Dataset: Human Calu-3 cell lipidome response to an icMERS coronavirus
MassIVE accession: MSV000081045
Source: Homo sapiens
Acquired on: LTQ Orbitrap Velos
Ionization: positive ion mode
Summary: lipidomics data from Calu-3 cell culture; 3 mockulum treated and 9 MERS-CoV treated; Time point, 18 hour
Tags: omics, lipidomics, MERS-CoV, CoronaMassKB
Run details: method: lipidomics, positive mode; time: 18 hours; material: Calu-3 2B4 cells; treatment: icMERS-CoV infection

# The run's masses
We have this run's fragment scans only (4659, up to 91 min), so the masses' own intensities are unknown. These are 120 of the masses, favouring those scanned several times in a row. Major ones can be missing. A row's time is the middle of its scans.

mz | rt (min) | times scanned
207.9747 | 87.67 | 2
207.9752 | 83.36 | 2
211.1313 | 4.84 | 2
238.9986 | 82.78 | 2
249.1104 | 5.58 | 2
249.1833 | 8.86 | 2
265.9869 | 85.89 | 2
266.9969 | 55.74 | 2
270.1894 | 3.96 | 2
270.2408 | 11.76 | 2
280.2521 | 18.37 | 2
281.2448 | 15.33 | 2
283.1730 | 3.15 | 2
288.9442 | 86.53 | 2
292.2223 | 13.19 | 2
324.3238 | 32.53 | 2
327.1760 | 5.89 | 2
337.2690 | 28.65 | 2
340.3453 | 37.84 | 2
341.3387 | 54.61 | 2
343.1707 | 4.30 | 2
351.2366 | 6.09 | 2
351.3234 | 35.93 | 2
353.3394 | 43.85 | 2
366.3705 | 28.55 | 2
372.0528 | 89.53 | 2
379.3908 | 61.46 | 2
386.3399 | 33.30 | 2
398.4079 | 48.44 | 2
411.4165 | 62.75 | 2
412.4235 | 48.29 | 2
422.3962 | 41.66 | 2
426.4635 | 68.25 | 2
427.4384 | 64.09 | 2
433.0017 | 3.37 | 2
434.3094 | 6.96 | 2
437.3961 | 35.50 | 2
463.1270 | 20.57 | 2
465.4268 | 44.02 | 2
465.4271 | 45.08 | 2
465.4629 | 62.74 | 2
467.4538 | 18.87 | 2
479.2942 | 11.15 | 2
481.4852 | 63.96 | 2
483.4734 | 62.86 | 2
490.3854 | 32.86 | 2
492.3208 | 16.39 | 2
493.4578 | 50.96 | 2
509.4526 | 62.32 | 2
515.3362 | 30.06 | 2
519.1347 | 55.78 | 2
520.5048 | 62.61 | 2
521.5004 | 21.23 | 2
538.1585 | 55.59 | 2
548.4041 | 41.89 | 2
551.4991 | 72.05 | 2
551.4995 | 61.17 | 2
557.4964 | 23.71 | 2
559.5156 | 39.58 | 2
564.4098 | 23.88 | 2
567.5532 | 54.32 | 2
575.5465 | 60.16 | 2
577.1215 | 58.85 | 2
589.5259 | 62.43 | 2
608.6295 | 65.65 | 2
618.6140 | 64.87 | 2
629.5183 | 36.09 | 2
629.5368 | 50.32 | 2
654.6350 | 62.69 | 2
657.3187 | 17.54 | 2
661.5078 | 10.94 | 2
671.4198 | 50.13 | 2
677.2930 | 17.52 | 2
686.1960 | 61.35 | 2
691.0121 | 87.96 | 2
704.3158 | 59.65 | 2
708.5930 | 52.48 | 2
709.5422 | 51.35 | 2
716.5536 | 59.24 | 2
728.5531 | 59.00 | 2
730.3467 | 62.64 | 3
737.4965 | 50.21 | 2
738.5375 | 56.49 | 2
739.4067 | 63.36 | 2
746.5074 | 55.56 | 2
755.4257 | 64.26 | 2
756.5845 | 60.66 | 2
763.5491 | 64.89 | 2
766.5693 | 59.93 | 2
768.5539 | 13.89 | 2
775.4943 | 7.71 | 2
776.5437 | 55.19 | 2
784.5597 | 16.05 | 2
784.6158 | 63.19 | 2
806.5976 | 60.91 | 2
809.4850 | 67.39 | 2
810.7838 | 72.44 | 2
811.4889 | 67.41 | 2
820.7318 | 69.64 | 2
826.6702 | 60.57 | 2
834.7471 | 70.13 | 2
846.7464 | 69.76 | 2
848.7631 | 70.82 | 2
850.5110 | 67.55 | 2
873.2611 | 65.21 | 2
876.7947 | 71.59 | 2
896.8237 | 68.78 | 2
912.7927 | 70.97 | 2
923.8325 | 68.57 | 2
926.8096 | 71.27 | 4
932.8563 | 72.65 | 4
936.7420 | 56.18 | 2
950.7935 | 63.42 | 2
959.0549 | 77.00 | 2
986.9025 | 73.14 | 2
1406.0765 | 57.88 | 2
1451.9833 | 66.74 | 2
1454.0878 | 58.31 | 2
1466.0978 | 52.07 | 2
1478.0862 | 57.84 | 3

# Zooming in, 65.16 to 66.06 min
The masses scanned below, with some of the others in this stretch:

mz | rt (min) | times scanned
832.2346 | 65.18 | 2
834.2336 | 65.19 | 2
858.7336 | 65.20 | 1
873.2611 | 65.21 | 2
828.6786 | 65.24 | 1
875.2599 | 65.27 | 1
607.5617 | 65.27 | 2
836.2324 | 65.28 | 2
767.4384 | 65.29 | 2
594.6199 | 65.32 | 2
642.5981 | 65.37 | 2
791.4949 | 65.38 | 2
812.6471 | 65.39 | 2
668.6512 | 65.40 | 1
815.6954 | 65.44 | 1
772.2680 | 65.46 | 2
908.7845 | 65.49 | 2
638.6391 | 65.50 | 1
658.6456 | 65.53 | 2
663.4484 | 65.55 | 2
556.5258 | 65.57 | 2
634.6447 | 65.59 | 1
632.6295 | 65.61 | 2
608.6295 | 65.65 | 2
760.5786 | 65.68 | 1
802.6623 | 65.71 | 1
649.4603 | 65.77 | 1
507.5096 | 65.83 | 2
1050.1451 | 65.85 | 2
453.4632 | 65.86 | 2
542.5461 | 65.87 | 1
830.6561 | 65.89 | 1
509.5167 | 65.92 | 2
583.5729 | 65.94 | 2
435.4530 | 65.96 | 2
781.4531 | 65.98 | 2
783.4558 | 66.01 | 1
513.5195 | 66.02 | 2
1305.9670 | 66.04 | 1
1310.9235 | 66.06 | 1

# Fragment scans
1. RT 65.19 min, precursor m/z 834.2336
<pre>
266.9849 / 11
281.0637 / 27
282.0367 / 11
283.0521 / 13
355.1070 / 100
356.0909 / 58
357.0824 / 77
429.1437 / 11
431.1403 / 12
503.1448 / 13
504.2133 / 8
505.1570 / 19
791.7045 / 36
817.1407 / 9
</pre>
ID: Reads as siloxane background ion. A better scan would help confirm this. Estimated probability 0.93.

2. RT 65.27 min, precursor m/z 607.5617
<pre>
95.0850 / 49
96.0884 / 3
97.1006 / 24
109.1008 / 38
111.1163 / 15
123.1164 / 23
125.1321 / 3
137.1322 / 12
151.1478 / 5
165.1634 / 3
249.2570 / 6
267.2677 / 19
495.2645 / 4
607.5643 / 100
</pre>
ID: Composition C39H75O4+; not identified further. Estimated probability 1.00.
Fragment ions: 95.0850: C7H11+; 97.1006: C7H13+; 109.1008: C8H13+; 111.1163: C8H15+; 123.1164: C9H15+; 125.1321: C9H17+; 137.1322: C10H17+; 151.1478: C11H19+; 165.1634: C12H21+; 249.2570: C18H33+; 267.2677: C18H35O+; 607.5643: precursor

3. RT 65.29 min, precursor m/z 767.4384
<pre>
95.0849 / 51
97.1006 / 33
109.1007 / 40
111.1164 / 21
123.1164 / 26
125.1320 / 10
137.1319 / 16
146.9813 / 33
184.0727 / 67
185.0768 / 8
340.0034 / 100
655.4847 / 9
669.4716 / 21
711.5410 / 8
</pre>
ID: By mass alone: 137.1319 C10H17+, 125.1320 C9H17+, 123.1164 C9H15+, 111.1164 C8H15+, 109.1007 C8H13+, 97.1006 C7H13+, 95.0849 C7H11+. No confident formula. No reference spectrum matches.

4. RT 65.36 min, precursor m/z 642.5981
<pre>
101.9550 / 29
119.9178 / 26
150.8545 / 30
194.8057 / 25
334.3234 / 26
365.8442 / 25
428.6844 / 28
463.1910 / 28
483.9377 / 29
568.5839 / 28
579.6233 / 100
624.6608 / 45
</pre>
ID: Reads as inorganic or metal-containing ion. Estimated probability 0.65.

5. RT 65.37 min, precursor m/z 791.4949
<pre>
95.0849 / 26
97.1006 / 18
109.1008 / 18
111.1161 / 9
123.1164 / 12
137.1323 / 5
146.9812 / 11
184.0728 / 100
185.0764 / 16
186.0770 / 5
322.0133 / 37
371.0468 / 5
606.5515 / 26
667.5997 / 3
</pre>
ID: By mass alone: 123.1164 C9H15+, 111.1161 C8H15+, 109.1008 C8H13+, 97.1006 C7H13+, 95.0849 C7H11+. No confident formula. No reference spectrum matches.

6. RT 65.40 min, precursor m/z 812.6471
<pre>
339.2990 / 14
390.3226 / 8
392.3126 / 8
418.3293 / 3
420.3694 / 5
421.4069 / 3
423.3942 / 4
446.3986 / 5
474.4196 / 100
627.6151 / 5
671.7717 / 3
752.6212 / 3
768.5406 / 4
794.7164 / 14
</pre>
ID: Ion C47H91NO7P+, likely [M+H]+ of C47H90NO7P; structure open. A better scan would help confirm this. Estimated probability 0.92.
Fragment ions: 446.3986: C29H52NO2+

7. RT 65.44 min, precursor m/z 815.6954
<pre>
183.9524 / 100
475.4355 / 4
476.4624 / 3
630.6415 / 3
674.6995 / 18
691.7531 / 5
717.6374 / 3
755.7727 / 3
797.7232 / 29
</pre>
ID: Composition C47H96N2O6P+; not identified further. A better scan would help confirm this. Some main peaks are unassigned, so the spectrum may be mixed.

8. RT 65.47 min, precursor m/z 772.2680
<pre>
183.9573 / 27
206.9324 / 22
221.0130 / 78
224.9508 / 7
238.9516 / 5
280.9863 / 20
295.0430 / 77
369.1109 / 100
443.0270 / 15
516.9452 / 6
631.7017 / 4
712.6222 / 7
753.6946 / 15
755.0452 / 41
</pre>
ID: Reads as siloxane background ion. A better scan would help confirm this. Estimated probability 0.93.

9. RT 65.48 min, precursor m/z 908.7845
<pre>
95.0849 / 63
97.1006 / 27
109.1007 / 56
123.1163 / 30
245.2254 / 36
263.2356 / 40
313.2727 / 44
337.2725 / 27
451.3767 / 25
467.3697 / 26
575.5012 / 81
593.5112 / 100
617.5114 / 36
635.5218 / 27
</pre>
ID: Ion formula probably C55H106NO8+.
Fragment ions: 95.0849: C7H11+; 97.1006: C7H13+; 109.1007: C8H13+; 123.1163: C9H15+; 245.2254: C18H29+; 263.2356: C18H31O+; 313.2727: C19H37O3+; 337.2725: C21H37O3+; 451.3767: C28H51O4+; 467.3697: C28H51O5+; 575.5012: C37H67O4+; 593.5112: C37H69O5+; 635.5218: C39H71O6+

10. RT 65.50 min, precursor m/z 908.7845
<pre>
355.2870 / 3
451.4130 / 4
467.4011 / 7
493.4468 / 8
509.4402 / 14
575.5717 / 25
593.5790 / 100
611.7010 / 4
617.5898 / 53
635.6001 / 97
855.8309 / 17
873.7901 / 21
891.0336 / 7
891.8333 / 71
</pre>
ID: Ion formula probably C55H106NO8+. A better scan would help confirm this.

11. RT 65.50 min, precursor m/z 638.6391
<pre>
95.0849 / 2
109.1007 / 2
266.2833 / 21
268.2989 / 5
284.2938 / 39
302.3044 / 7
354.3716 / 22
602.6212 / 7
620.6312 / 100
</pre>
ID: Likely the lipid Cer 41:0;O2 (C41H83NO3, [M+H]+). Estimated probability 0.82.
Fragment ions: 266.2833: C18H36N+; 268.2989: C18H38N+; 284.2938: C18H38NO+; 302.3044: C18H40NO2+; 354.3716: C23H48NO+; 602.6212: C41H80NO+ loss of 2 H2O; 620.6312: C41H82NO2+ loss of H2O

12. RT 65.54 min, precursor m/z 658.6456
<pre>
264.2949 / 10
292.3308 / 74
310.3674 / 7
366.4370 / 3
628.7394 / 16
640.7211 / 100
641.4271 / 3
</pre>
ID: Ion formula probably C44H84NO2+. Some main peaks are unassigned, so the spectrum may be mixed.

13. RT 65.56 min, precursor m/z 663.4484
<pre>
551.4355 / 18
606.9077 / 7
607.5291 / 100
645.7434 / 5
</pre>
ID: Composition C42H64O4P+; not identified further. A better scan would help confirm this. Some main peaks are unassigned, so the spectrum may be mixed.

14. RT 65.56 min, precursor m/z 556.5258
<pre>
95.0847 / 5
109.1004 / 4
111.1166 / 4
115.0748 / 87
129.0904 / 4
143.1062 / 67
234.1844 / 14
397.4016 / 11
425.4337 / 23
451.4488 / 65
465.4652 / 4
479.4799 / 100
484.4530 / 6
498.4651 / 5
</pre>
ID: Ion C34H70NO4+, likely [M+NH4]+ of C34H66O4; structure open. Estimated probability 0.71.
Fragment ions: 95.0847: C7H11+; 111.1166: C8H15+; 115.0748: C6H11O2+; 143.1062: C8H15O2+; 234.1844: C15H24NO+; 397.4016: C26H53O2+ loss of C8H17NO2; 425.4337: C28H57O2+ loss of C6H13NO2; 451.4488: C30H59O2+ loss of C4H11NO2; 479.4799: C32H63O2+ loss of C2H7NO2

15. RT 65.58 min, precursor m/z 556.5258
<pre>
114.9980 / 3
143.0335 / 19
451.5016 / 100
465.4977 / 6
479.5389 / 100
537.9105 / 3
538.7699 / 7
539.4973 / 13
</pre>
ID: Ion formula probably C34H70NO4+.

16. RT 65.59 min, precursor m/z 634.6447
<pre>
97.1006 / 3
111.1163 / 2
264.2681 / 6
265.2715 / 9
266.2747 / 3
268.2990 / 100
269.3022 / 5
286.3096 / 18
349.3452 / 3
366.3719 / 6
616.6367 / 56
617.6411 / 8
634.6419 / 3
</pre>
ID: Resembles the [M+H-H2O]+ spectrum of Cer 42:2;O2 (m/z 630.6184); the precursor differs by +H4. That gives C42H84NO2+. Most simply four more hydrogens, position undetermined. The formula is firmer than the structure.
Fragment ions: 264.2681: C18H34N+; 268.2990: C18H38N+; 286.3096: C18H40NO+; 616.6367: C42H82NO+ loss of H2O; 634.6419: precursor

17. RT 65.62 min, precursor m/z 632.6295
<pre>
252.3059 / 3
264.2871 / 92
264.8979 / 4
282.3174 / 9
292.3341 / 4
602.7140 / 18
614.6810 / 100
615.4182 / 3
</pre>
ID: Composition C42H82NO2+; not identified further. A better scan would help confirm this. Some main peaks are unassigned, so the spectrum may be mixed.

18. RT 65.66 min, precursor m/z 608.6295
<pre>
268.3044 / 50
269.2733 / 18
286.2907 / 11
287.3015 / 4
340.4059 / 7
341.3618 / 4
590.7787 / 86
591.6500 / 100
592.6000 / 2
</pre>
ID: Reads as inorganic or metal-containing ion. A better scan would help confirm this. Estimated probability 0.78.

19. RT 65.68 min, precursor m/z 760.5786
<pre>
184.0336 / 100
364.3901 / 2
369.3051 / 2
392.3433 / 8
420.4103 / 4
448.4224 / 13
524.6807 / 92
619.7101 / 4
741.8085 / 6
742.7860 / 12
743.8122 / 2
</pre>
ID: Composition C42H83NO8P+; not identified further. A better scan would help confirm this.

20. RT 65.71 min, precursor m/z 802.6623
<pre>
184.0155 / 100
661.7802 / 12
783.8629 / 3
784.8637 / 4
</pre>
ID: Ion formula probably C46H93NO7P+. A better scan would help confirm this. Estimated probability 0.83.
Fragment ions: 184.0155: C7H7NO3P+

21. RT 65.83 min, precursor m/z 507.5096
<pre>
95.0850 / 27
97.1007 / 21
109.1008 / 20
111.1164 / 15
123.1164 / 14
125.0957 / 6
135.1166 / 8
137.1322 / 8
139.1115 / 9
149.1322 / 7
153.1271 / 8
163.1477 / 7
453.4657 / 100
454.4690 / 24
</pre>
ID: Ion formula probably C34H67O2+. Estimated probability 0.52.
Fragment ions: 95.0850: C7H11+; 97.1007: C7H13+; 109.1008: C8H13+; 111.1164: C8H15+; 123.1164: C9H15+; 125.0957: C8H13O+; 135.1166: C10H15+; 137.1322: C10H17+; 139.1115: C9H15O+; 149.1322: C11H17+; 153.1271: C10H17O+; 163.1477: C12H19+; 453.4657: C30H61O2+ loss of C4H6

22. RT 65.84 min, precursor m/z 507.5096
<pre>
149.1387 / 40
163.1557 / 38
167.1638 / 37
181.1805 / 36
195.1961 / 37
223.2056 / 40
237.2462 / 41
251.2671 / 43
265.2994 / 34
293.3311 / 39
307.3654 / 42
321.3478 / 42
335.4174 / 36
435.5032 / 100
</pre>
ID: Ion formula probably C34H67O2+. A better scan would help confirm this.

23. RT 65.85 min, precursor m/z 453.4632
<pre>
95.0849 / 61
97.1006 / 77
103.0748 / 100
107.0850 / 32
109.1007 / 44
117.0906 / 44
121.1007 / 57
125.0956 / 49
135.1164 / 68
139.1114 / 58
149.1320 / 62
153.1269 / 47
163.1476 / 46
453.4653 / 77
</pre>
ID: Ion formula probably C30H61O2+. Estimated probability 0.81. Class: Fatty Acyls.
Fragment ions: 95.0849: C7H11+; 97.1006: C7H13+; 103.0748: C5H11O2+; 107.0850: C8H11+; 109.1007: C8H13+; 117.0906: C6H13O2+; 121.1007: C9H13+; 125.0956: C8H13O+; 135.1164: C10H15+; 139.1114: C9H15O+; 149.1320: C11H17+; 153.1269: C10H17O+; 163.1476: C12H19+; 453.4653: precursor

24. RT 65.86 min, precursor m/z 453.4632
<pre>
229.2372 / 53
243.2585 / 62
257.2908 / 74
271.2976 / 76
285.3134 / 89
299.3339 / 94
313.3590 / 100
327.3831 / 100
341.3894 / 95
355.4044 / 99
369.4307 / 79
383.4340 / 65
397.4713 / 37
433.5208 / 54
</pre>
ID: Ion formula probably C30H61O2+. Some main peaks are unassigned, so the spectrum may be mixed.

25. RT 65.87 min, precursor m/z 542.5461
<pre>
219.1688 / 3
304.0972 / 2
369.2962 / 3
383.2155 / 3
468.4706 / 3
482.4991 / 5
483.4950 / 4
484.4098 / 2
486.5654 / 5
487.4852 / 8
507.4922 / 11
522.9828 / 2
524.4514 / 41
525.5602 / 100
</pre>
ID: Ion formula probably C34H72NO3+. A better scan would help confirm this. Some main peaks are unassigned, so the spectrum may be mixed.

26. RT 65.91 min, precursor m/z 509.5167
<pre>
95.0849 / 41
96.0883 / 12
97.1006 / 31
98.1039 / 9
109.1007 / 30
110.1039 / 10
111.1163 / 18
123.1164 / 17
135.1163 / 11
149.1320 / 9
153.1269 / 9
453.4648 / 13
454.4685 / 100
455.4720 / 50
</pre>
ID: By mass alone: 153.1269 C10H17O+, 149.1320 C11H17+, 135.1163 C10H15+, 123.1164 C9H15+, 111.1163 C8H15+, 109.1007 C8H13+, 97.1006 C7H13+, 95.0849 C7H11+. No confident formula. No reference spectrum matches.

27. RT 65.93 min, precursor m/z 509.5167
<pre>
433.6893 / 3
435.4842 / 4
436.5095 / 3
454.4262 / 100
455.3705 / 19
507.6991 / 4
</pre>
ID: Ion formula probably C34H67O2+. The selected precursor is its M+2 isotope peak.

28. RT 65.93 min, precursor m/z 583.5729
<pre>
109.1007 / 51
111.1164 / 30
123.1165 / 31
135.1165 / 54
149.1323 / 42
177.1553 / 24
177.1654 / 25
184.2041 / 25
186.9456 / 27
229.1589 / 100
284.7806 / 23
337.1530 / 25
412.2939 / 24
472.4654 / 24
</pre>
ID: By mass alone: 149.1323 C11H17+, 135.1165 C10H15+, 123.1165 C9H15+, 111.1164 C8H15+, 109.1007 C8H13+. Formula candidates: C36H75N2O3+, score 0.44. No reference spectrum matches.

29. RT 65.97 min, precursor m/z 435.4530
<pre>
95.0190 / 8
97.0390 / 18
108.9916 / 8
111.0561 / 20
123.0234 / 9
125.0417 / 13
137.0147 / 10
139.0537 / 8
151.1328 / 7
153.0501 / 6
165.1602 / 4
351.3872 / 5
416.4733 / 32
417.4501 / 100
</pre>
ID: Composition C30H59O+; not identified further. A better scan would help confirm this. Some main peaks are unassigned, so the spectrum may be mixed.

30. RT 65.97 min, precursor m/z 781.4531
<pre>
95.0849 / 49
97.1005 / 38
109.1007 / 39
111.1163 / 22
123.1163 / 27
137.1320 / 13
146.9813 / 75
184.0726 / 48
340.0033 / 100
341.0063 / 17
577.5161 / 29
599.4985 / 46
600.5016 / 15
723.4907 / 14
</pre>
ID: By mass alone: 137.1320 C10H17+, 123.1163 C9H15+, 111.1163 C8H15+, 109.1007 C8H13+, 97.1005 C7H13+, 95.0849 C7H11+. No confident formula. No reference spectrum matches.

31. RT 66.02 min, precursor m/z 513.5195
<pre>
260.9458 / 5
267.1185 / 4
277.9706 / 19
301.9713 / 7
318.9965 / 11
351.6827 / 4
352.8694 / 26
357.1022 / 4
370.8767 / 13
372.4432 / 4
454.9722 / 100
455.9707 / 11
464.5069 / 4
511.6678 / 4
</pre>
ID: Reads as inorganic or metal-containing ion. Estimated probability 0.80.

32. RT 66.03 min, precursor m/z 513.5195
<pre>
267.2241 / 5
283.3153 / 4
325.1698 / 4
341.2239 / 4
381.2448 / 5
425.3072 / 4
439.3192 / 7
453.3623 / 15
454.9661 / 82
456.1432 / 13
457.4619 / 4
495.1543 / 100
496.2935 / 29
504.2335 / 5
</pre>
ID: Reads as inorganic or metal-containing ion. A better scan would help confirm this. Estimated probability 0.78.

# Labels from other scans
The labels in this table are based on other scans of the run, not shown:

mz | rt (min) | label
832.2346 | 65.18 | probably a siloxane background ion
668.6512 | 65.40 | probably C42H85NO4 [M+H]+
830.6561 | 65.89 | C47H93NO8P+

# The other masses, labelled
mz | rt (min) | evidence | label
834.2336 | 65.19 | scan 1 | probably a siloxane background ion
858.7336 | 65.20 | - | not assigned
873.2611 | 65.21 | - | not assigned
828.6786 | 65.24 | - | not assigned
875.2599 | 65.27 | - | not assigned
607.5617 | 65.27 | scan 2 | C39H75O4+
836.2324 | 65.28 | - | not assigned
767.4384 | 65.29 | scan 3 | not assigned
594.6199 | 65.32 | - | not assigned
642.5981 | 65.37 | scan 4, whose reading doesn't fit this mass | not assigned
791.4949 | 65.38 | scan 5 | not assigned
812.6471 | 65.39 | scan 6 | probably C47H90NO7P [M+H]+
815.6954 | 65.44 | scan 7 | probably C47H96N2O6P+ (the spectrum may be mixed)
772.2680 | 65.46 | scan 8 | probably a siloxane background ion
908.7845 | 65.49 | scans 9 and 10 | tentatively C55H106NO8+
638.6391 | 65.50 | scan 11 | likely Cer 41:0;O2, C41H83NO3 [M+H]+
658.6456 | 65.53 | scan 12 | tentatively C44H84NO2+ (the spectrum may be mixed)
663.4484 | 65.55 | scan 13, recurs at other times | probably C42H64O4P+ (the spectrum may be mixed) (perhaps background, or a peak's tail)
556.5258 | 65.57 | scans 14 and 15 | probably C34H66O4 [M+NH4]+
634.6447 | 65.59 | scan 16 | C42H84NO2+
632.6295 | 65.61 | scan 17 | probably C42H82NO2+ (the spectrum may be mixed)
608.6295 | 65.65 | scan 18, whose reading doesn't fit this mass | not assigned
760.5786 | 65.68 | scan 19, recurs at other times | probably C42H83NO8P+ (perhaps background, or a peak's tail)
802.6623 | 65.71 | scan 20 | tentatively C46H93NO7P+
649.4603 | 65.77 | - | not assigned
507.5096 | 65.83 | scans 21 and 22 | tentatively C34H67O2+
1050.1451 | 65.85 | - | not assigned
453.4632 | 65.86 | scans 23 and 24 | tentatively C30H61O2+
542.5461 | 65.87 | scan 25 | tentatively C34H72NO3+ (the spectrum may be mixed)
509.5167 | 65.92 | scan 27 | perhaps an isotope peak of C34H67O2+
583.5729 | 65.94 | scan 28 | not assigned
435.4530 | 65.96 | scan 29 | probably C30H59O+ (the spectrum may be mixed)
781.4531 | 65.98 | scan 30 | not assigned
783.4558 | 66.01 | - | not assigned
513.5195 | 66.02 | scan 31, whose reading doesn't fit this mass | not assigned
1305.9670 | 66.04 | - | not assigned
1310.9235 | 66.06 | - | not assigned